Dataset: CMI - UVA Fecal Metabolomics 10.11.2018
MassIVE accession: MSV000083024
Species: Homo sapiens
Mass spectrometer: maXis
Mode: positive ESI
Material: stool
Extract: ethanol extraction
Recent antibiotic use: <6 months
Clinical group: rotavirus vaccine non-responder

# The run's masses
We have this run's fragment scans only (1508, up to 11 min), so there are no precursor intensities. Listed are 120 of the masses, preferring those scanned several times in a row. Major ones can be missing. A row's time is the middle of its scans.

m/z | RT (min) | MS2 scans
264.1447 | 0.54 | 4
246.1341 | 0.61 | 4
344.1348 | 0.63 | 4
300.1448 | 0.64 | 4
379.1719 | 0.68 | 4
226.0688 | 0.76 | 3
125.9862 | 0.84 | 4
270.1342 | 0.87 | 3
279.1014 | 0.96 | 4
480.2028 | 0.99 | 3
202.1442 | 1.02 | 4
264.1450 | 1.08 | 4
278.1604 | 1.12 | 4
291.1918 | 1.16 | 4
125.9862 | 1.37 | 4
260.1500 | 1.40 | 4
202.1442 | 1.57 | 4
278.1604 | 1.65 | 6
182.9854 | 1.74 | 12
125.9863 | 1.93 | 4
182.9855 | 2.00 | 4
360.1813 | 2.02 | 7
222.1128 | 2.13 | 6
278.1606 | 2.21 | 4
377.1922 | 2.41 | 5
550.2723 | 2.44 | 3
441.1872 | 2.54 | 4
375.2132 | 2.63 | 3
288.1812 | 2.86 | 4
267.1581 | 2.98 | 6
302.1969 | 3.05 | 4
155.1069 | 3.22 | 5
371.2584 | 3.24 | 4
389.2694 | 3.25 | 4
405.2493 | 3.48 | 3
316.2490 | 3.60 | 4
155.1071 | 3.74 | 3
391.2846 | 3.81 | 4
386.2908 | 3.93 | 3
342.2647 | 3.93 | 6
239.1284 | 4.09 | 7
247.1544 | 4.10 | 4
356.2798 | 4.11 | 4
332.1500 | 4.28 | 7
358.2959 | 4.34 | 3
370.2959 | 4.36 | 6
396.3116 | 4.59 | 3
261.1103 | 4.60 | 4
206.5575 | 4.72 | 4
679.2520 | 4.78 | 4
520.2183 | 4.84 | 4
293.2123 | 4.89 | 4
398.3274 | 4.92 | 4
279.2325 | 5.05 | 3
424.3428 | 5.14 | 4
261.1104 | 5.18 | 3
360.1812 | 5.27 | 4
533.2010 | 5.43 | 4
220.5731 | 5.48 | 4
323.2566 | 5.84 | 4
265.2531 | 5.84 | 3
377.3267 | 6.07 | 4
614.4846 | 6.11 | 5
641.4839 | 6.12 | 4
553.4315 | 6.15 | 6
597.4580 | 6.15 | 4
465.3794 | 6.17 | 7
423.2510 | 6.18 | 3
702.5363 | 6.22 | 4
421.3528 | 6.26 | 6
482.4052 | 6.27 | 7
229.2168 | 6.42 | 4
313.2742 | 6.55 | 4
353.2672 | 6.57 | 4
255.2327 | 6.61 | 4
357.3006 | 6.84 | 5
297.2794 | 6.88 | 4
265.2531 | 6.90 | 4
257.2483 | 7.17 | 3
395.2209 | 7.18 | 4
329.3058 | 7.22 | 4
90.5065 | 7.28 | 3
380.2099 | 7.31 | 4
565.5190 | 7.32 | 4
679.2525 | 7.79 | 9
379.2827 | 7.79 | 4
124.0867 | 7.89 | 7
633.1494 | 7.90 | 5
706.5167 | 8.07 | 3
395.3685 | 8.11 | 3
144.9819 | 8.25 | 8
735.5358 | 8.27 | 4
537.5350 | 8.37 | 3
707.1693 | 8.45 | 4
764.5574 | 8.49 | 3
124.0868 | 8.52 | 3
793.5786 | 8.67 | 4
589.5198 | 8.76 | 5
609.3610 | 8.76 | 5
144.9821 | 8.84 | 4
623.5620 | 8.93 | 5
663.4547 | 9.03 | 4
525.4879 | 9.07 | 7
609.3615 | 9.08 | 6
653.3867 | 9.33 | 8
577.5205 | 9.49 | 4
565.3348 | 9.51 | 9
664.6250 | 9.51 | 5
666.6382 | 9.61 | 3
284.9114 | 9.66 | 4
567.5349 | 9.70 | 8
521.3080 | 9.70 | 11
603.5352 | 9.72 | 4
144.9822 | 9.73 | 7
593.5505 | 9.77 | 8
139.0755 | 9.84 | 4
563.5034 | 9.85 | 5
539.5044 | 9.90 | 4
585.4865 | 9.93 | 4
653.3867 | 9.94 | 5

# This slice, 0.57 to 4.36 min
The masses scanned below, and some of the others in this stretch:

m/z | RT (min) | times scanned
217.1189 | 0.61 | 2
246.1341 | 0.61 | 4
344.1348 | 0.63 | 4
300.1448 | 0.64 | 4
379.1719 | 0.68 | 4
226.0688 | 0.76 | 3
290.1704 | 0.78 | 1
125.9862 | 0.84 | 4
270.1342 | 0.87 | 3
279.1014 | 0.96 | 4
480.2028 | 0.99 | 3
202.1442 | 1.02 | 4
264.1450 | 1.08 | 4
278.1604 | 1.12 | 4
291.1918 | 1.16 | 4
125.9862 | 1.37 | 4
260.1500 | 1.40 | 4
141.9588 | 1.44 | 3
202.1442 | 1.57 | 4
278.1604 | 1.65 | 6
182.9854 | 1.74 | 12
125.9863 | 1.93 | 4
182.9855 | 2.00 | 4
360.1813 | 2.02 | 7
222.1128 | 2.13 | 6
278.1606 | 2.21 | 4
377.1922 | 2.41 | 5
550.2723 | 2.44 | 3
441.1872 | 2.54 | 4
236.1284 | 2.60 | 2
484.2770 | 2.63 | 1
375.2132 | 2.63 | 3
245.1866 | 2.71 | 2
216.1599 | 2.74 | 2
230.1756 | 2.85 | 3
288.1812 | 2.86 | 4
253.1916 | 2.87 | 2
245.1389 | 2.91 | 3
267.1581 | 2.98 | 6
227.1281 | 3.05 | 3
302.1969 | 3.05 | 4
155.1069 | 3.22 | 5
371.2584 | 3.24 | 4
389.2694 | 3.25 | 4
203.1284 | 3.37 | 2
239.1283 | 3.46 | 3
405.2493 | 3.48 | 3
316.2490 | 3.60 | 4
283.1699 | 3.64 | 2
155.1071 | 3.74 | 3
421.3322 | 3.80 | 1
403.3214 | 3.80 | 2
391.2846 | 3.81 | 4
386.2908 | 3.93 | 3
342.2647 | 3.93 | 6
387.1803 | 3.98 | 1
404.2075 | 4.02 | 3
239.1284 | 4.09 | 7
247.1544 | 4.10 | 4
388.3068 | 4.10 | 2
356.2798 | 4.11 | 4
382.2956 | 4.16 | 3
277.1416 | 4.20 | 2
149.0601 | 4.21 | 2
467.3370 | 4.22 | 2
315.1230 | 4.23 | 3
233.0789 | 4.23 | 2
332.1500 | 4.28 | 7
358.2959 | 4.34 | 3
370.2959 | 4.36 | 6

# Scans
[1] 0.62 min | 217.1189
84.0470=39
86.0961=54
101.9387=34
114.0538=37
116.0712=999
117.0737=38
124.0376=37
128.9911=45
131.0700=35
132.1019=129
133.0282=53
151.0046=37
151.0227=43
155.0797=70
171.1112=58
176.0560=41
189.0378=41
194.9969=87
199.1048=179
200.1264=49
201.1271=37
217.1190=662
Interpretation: Likely formula C9H16N2O4 ([M+H]+, ion C9H17N2O4+). Estimated probability 0.92. Likely class: Carboxylic acids and derivatives.
Peaks: m/z 217.1190 C9H17N2O4+ precursor; m/z 132.1019 C6H14NO2+ loss of C3H3NO2; m/z 116.0712 C5H10NO2+; m/z 86.0961 C5H12N+

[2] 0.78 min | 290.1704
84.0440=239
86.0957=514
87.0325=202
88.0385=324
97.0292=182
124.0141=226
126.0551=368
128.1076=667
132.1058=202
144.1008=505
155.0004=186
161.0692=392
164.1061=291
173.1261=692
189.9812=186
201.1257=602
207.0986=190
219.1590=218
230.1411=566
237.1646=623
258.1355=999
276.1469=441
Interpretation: By mass alone: 126.0551 C6H8NO2+, 84.0440 C4H6NO+. Often a marker: 84.0440 (glutamate or glutamine fragment); isomers are possible. No formula scored well. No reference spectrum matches.

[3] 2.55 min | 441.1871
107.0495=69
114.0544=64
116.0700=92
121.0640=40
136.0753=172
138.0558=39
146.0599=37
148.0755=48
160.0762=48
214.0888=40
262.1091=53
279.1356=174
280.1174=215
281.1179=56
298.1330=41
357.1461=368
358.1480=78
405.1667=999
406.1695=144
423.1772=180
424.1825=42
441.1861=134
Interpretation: Likely formula C20H28N2O9 ([M+H]+, ion C20H29N2O9+). Estimated probability 0.93. Likely class: Carboxylic acids and derivatives.
Peaks: m/z 441.1861 C20H29N2O9+ precursor; m/z 423.1772 C20H27N2O8+ loss of H2O; m/z 405.1667 C20H25N2O7+ loss of 2 H2O; m/z 280.1174 C14H18NO5+; m/z 160.0762 C10H10NO+; m/z 148.0755 C9H10NO+; m/z 136.0753 C8H10NO+; m/z 116.0700 C5H10NO2+; m/z 114.0544 C5H8NO2+; m/z 107.0495 C7H7O+
Ranked candidates for C20H28N2O9 [M+H]+: O=C(CNC(Cc1ccc(O)cc1)C(=O)N1CCCC1C(=O)O)C(O)C(O)C(O)CO (in silico) (0.07); O=C(O)C1CCCN1C(=O)C(Cc1ccc(O)cc1)NCC1(O)OC(CO)C(O)C1O (in silico) (0.06); other (0.87)

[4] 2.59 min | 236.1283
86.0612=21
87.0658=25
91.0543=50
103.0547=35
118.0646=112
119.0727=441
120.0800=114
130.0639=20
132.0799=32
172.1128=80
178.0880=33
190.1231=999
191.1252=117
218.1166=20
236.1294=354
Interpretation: Likely formula C13H17NO3 ([M+H]+, ion C13H18NO3+). Estimated probability 0.97.
Peaks: m/z 236.1294 C13H18NO3+ precursor; m/z 190.1231 C12H16NO+ loss of CH2O2; m/z 172.1128 C12H14N+ loss of CH2O2 + H2O; m/z 120.0800 C8H10N+; m/z 119.0727 C8H9N+•; m/z 118.0646 C8H8N+; m/z 91.0543 C7H7+
Ranked candidates for C13H17NO3 [M+H]+: CC(=O)C(C)NC(Cc1ccccc1)C(=O)O (in silico) (0.19); other (0.81)

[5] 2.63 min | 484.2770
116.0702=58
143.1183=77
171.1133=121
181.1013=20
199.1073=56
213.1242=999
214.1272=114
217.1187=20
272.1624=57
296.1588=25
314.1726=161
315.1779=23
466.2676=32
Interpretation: Likely formula C22H37N5O7 ([M+H]+, ion C22H38N5O7+). Estimated probability 0.97.
Peaks: m/z 314.1726 C16H26O6+•; m/z 213.1242 C10H17N2O3+; m/z 199.1073 C9H15N2O3+; m/z 171.1133 C8H15N2O2+; m/z 143.1183 C7H15N2O+; m/z 116.0702 C5H10NO2+

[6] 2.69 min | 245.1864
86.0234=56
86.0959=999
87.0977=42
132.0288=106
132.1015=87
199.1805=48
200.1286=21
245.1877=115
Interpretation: Ion formula C12H25N2O3+; adduct and structure open. Estimated probability 1.00. Likely class: Carboxylic acids and derivatives.
Peaks: m/z 245.1877 C12H25N2O3+ precursor; m/z 199.1805 C11H23N2O+ loss of CH2O2; m/z 132.1015 C6H14NO2+; m/z 86.0959 C5H12N+; m/z 86.0234 C3H4NO2+

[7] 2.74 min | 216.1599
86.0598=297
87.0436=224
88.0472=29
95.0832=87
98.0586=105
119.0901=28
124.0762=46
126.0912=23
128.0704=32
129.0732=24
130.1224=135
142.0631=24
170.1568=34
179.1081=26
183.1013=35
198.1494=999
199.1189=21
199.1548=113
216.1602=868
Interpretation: Likely formula C11H21NO3 ([M+H]+, ion C11H22NO3+). Estimated probability 0.90. Likely class: Carboxylic acids and derivatives.
Peaks: m/z 216.1602 C11H22NO3+ precursor; m/z 198.1494 C11H20NO2+ loss of H2O; m/z 130.1224 C7H16NO+ loss of C4H6O2; m/z 87.0436 C4H7O2+; m/z 86.0598 C4H8NO+

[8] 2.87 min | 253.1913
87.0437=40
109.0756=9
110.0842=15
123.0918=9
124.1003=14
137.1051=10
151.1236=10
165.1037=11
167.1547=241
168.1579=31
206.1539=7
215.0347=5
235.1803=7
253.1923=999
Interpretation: Best ion formula, uncertain: C14H25N2O2+. Estimated probability 0.78.
Peaks: m/z 253.1923 C14H25N2O2+ precursor; m/z 167.1547 C10H19N2+ loss of C4H6O2; m/z 151.1236 C9H15N2+; m/z 87.0437 C4H7O2+

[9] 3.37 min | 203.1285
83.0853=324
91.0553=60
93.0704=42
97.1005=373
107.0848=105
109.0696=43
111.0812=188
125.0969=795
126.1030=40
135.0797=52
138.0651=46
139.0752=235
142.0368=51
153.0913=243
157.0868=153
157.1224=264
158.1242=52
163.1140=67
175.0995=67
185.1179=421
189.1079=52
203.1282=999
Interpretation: Likely formula C10H18O4 ([M+H]+, ion C10H19O4+). Estimated probability 0.95.
Peaks: m/z 203.1282 C10H19O4+ precursor; m/z 185.1179 C10H17O3+ loss of H2O; m/z 157.1224 C9H17O2+ loss of CH2O2; m/z 157.0868 C8H13O3+ loss of C2H6O; m/z 153.0913 C9H13O2+; m/z 139.0752 C8H11O2+; m/z 135.0797 C9H11O+; m/z 125.0969 C8H13O+ loss of C2H6O3; m/z 111.0812 C7H11O+ loss of C3H8O3; m/z 107.0848 C8H11+; m/z 97.1005 C7H13+; m/z 93.0704 C7H9+; m/z 83.0853 C6H11+
Ranked candidates for C10H18O4 [M+H]+: COC(=O)CCCCCCCC(=O)O (0.48); Sebacic acid, O=C(O)CCCCCCCCC(=O)O (0.19); other (0.33)

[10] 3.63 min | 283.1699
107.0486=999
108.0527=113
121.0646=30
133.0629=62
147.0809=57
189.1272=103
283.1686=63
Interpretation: Ion formula C19H23O2+; adduct and structure open. Estimated probability 1.00.
Peaks: m/z 283.1686 C19H23O2+ precursor; m/z 189.1272 C13H17O+ loss of C6H6O; m/z 147.0809 C10H11O+; m/z 107.0486 C7H7O+
Ranked candidates for C19H24O3 [M+H-H2O]+: Centrolobol, Oc1ccc(CCCCC(O)CCc2ccc(O)cc2)cc1 (0.10); other (0.90)

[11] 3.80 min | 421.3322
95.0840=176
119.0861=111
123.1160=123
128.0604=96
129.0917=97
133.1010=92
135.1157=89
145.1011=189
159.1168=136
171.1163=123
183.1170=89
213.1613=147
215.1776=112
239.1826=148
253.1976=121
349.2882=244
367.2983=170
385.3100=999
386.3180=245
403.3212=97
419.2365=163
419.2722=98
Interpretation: Ion formula C26H45O4+; adduct and structure open. Estimated probability 1.00. Likely class: Steroids and steroid derivatives.
Peaks: m/z 403.3212 C26H43O3+ loss of H2O; m/z 386.3180 C26H42O2+•; m/z 385.3100 C26H41O2+ loss of 2 H2O; m/z 367.2983 C26H39O+ loss of 3 H2O; m/z 349.2882 C26H37+; m/z 183.1170 C14H15+; m/z 171.1163 C13H15+; m/z 159.1168 C12H15+; m/z 145.1011 C11H13+; m/z 133.1010 C10H13+; m/z 129.0917 C7H13O2+; m/z 123.1160 C9H15+; m/z 119.0861 C9H11+

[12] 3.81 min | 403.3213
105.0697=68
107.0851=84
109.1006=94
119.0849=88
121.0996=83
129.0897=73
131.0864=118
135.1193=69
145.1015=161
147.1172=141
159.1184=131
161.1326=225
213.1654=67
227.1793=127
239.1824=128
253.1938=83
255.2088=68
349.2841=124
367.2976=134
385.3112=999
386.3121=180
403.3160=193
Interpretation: Ion formula C26H43O3+; adduct and structure open. Estimated probability 1.00. Likely class: Steroids and steroid derivatives.
Peaks: m/z 403.3160 C26H43O3+ precursor; m/z 385.3112 C26H41O2+ loss of H2O; m/z 227.1793 C17H23+; m/z 161.1326 C12H17+; m/z 147.1172 C11H15+; m/z 145.1015 C11H13+; m/z 131.0864 C10H11+; m/z 119.0849 C9H11+; m/z 109.1006 C8H13+; m/z 107.0851 C8H11+; m/z 105.0697 C8H9+

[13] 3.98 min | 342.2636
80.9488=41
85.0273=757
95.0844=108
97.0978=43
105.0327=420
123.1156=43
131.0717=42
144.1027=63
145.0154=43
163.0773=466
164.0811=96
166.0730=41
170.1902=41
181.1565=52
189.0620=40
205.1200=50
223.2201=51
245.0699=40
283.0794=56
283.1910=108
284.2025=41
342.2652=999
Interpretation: Fragments are those of a acylcarnitine. Mass fits CAR 12:1, C19H35NO4, as [M+H]+.
Peaks: m/z 342.2652 C19H36NO4+ precursor; m/z 283.1910 C16H27O4+ loss of C3H9N; m/z 170.1902 C11H24N+; m/z 144.1027 C7H14NO2+; m/z 105.0327 C7H5O+

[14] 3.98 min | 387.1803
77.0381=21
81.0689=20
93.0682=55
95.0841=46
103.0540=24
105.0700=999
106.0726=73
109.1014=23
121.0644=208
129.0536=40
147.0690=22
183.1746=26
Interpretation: [M+H]+ of C22H26O6; best candidate, uncertain: Cc1ccc(C2OC3COC(c4ccc(C)cc4)OC3C(C(O)CO)O2)cc1. Estimated probability 0.50.
Peaks: m/z 129.0536 C6H9O3+; m/z 121.0644 C8H9O+; m/z 105.0700 C8H9+
Ranked candidates for C22H26O6 [M+H]+: Cc1ccc(C2OC3COC(c4ccc(C)cc4)OC3C(C(O)CO)O2)cc1 (0.50); Cc1ccc(C2OCC(C3OC(c4ccc(C)cc4)OC3C(O)CO)O2)cc1 (0.05); Cc1ccc(C2OCC(C(O)C(O)C3COC(c4ccc(C)cc4)O3)O2)cc1 (0.04); other (0.41)

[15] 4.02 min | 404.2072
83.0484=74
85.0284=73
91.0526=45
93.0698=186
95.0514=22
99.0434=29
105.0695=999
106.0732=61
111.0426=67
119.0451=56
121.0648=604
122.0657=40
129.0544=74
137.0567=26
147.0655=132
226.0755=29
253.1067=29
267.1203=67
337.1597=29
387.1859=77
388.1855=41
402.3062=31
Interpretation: Comes out with scan 14, and the two masses fit one molecule, C22H26O6, as [M+H]+ there and [M+NH4]+ here. The ion is then C22H30NO6+.
Peaks: m/z 147.0655 C6H11O4+; m/z 129.0544 C6H9O3+; m/z 121.0648 C8H9O+; m/z 105.0695 C8H9+; m/z 93.0698 C7H9+; m/z 85.0284 C4H5O2+; m/z 83.0484 C5H7O+
Ranked candidates for C22H26O6 [M+NH4]+: Cc1ccc(C2OC3COC(c4ccc(C)cc4)OC3C(C(O)CO)O2)cc1 (0.47); Cc1ccc(C2OCC(C(O)C(O)C3COC(c4ccc(C)cc4)O3)O2)cc1 (0.09); Cc1ccccc1C1OC2COC(c3ccccc3C)OC2C(C(O)CO)O1 (0.04); Cc1ccc(C2OCC(C3OC(c4ccc(C)cc4)OC3C(O)CO)O2)cc1 (0.03); other (0.37)

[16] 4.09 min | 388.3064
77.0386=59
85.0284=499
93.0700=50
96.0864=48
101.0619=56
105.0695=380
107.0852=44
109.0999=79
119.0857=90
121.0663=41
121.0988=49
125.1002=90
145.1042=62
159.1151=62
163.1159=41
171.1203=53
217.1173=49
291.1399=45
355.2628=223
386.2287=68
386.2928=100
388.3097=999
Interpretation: Level 3: CAR 14:0;O | C21H41NO5 | [M+H]+.
Peaks: m/z 388.3097 C21H42NO5+ precursor; m/z 119.0857 C9H11+; m/z 107.0852 C8H11+; m/z 105.0695 C8H9+; m/z 93.0700 C7H9+; m/z 85.0284 C4H5O2+; m/z 77.0386 C6H5+

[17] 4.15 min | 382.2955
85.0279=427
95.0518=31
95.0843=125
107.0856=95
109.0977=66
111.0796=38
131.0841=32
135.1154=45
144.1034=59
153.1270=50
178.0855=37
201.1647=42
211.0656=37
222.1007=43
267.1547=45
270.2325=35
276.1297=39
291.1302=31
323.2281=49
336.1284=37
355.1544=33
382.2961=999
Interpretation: Ion formula C22H40NO4+; adduct and structure open. Estimated probability 0.94.
Peaks: m/z 382.2961 C22H40NO4+ precursor; m/z 178.0855 C10H12NO2+; m/z 153.1270 C10H17O+; m/z 111.0796 C7H11O+; m/z 107.0856 C8H11+; m/z 85.0279 C4H5O2+

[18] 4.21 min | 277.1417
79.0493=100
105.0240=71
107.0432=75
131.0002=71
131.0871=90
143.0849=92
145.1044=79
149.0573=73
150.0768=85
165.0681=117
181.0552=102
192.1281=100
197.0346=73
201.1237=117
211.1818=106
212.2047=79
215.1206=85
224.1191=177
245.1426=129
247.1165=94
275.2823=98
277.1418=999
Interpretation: Best ion formula, uncertain: C14H22NaO4+. A better scan would help confirm this.

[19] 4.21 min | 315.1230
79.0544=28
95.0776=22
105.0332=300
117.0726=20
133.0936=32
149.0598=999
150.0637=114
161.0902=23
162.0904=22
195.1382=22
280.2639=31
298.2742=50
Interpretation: [M+H]+ of C18H18O5; a weak lead is Diethylene glycol dibenzoate, O=C(OCCOCCOC(=O)c1ccccc1)c1ccccc1 or something close to it. A better scan would help confirm this. Estimated probability 0.59.
Peaks: m/z 149.0598 C9H9O2+; m/z 105.0332 C7H5O+
Ranked candidates for C18H18O5 [M+H]+: Diethylene glycol dibenzoate, O=C(OCCOCCOC(=O)c1ccccc1)c1ccccc1 (0.46); other (0.54)

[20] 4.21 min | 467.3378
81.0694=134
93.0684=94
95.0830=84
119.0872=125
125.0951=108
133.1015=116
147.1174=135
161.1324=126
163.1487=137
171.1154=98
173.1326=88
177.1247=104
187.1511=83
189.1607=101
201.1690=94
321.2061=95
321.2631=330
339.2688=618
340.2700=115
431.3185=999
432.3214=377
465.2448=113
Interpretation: Likely formula C27H46O6 ([M+H]+, ion C27H47O6+).

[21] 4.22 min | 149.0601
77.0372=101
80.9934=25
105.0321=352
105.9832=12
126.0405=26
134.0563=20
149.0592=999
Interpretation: [M+H]+ of C9H8O2; best candidate, uncertain: Cinnamic acid, O=C(O)C=Cc1ccccc1.

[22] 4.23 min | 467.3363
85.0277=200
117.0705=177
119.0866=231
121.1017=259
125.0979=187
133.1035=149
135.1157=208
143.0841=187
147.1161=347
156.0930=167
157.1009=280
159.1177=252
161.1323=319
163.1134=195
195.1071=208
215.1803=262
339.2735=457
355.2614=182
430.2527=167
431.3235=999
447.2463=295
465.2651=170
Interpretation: Ion formula C27H47O6+; adduct and structure open. A better scan would help confirm this.

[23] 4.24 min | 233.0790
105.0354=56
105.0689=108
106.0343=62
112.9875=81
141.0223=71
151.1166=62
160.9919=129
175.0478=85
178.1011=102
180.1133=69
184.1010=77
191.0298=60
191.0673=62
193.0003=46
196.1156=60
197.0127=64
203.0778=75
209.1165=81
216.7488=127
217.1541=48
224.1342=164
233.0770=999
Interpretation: Best ion formula, uncertain: C11H14NaO4+. A better scan would help confirm this.

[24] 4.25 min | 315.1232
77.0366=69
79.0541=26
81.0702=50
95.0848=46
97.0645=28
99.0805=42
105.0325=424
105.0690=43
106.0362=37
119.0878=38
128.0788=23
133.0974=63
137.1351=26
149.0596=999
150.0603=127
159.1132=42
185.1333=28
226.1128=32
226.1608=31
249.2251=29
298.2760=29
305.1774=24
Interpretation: [M+H]+ of C18H18O5; a weak lead is Diethylene glycol dibenzoate, O=C(OCCOCCOC(=O)c1ccccc1)c1ccccc1 or something close to it. A better scan would help confirm this. Estimated probability 0.69.
Peaks: m/z 149.0596 C9H9O2+; m/z 105.0690 C8H9+; m/z 105.0325 C7H5O+; m/z 99.0805 C6H11O+; m/z 95.0848 C7H11+; m/z 81.0702 C6H9+
Ranked candidates for C18H18O5 [M+H]+: Diethylene glycol dibenzoate, O=C(OCCOCCOC(=O)c1ccccc1)c1ccccc1 (0.39); other (0.61)

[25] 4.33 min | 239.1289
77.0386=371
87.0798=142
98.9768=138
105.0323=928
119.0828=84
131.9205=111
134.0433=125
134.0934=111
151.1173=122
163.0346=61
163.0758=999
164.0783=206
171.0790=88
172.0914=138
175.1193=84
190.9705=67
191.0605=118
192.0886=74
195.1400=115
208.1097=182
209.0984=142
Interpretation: Ion formula C13H19O4+; adduct and structure open. A better scan would help confirm this.

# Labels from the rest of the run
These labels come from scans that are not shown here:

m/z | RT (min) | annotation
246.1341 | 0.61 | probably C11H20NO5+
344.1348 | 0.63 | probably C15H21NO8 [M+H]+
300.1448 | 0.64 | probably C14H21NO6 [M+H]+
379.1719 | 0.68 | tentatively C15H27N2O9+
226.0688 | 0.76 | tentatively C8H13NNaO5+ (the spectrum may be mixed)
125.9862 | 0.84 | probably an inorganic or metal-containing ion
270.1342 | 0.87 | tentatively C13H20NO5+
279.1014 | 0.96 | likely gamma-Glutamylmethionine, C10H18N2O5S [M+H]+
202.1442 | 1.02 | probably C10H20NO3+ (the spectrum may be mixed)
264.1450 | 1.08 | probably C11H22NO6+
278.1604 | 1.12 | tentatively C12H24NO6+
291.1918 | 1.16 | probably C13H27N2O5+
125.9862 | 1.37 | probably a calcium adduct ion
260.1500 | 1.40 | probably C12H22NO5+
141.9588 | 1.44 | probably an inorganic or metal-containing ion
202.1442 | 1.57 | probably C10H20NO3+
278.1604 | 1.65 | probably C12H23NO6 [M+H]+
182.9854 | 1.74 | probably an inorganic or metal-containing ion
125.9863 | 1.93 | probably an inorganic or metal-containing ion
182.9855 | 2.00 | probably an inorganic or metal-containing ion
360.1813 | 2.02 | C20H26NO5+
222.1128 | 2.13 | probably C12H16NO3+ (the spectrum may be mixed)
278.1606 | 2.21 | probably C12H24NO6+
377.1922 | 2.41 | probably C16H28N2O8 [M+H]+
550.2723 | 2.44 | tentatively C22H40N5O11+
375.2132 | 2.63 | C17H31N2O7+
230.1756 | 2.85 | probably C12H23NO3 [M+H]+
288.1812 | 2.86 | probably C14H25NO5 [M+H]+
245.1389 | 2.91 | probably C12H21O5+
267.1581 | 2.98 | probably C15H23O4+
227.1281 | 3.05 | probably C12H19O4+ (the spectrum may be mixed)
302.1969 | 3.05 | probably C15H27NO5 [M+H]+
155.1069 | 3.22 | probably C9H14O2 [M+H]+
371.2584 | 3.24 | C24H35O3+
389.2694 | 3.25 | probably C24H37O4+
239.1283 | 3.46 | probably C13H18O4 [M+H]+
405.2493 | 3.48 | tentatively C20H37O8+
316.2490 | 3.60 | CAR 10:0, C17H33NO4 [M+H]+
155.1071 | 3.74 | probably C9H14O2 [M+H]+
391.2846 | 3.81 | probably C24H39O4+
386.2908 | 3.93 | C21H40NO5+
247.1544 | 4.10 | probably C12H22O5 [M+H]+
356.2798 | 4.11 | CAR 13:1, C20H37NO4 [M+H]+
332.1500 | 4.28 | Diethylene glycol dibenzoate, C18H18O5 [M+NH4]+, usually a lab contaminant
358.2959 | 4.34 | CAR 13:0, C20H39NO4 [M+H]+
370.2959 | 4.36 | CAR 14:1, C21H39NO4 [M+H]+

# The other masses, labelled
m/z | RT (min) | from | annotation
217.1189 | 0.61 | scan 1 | probably C9H16N2O4 [M+H]+
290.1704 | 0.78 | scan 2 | unlabelled
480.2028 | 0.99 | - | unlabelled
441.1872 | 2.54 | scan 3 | probably C20H28N2O9 [M+H]+
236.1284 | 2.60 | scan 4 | probably C13H17NO3 [M+H]+
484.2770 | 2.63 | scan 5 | probably C22H37N5O7 [M+H]+
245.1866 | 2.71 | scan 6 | C12H25N2O3+
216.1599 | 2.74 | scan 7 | probably C11H21NO3 [M+H]+
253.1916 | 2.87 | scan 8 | tentatively C14H25N2O2+
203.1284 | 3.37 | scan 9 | probably C10H18O4 [M+H]+
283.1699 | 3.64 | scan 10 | C19H23O2+
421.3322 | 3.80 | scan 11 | C26H45O4+
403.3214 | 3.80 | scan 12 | C26H43O3+
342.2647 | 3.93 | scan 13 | CAR 12:1, C19H35NO4 [M+H]+
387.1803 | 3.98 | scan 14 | tentatively Cc1ccc(C2OC3COC(c4ccc(C)cc4)OC3C(C(O)CO)O2)cc1, C22H26O6 [M+H]+
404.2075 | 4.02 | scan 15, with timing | probably [M+NH4]+ of the molecule that gives 387.1803 (C22H26O6)
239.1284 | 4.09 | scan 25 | probably C13H19O4+
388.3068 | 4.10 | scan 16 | CAR 14:0;O, C21H41NO5 [M+H]+
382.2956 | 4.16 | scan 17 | C22H40NO4+
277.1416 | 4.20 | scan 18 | tentatively C14H22NaO4+
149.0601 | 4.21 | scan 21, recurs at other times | tentatively Cinnamic acid, C9H8O2 [M+H]+ (perhaps background, or a peak's tail)
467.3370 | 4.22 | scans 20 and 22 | probably C27H46O6 [M+H]+
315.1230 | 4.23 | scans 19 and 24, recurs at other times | tentatively Diethylene glycol dibenzoate or an isomer, C18H18O5 [M+H]+, usually a lab contaminant (perhaps background, or a peak's tail)
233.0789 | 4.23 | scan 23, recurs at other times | tentatively C11H14NaO4+ (perhaps background, or a peak's tail)

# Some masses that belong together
- At 3.98 min, 2 masses probably come from one molecule, tentatively Cc1ccc(C2OC3COC(c4ccc(C)cc4)OC3C(C(O)CO)O2)cc1 (C22H26O6): 387.1803 [M+H]+ and 404.2075 [M+NH4]+.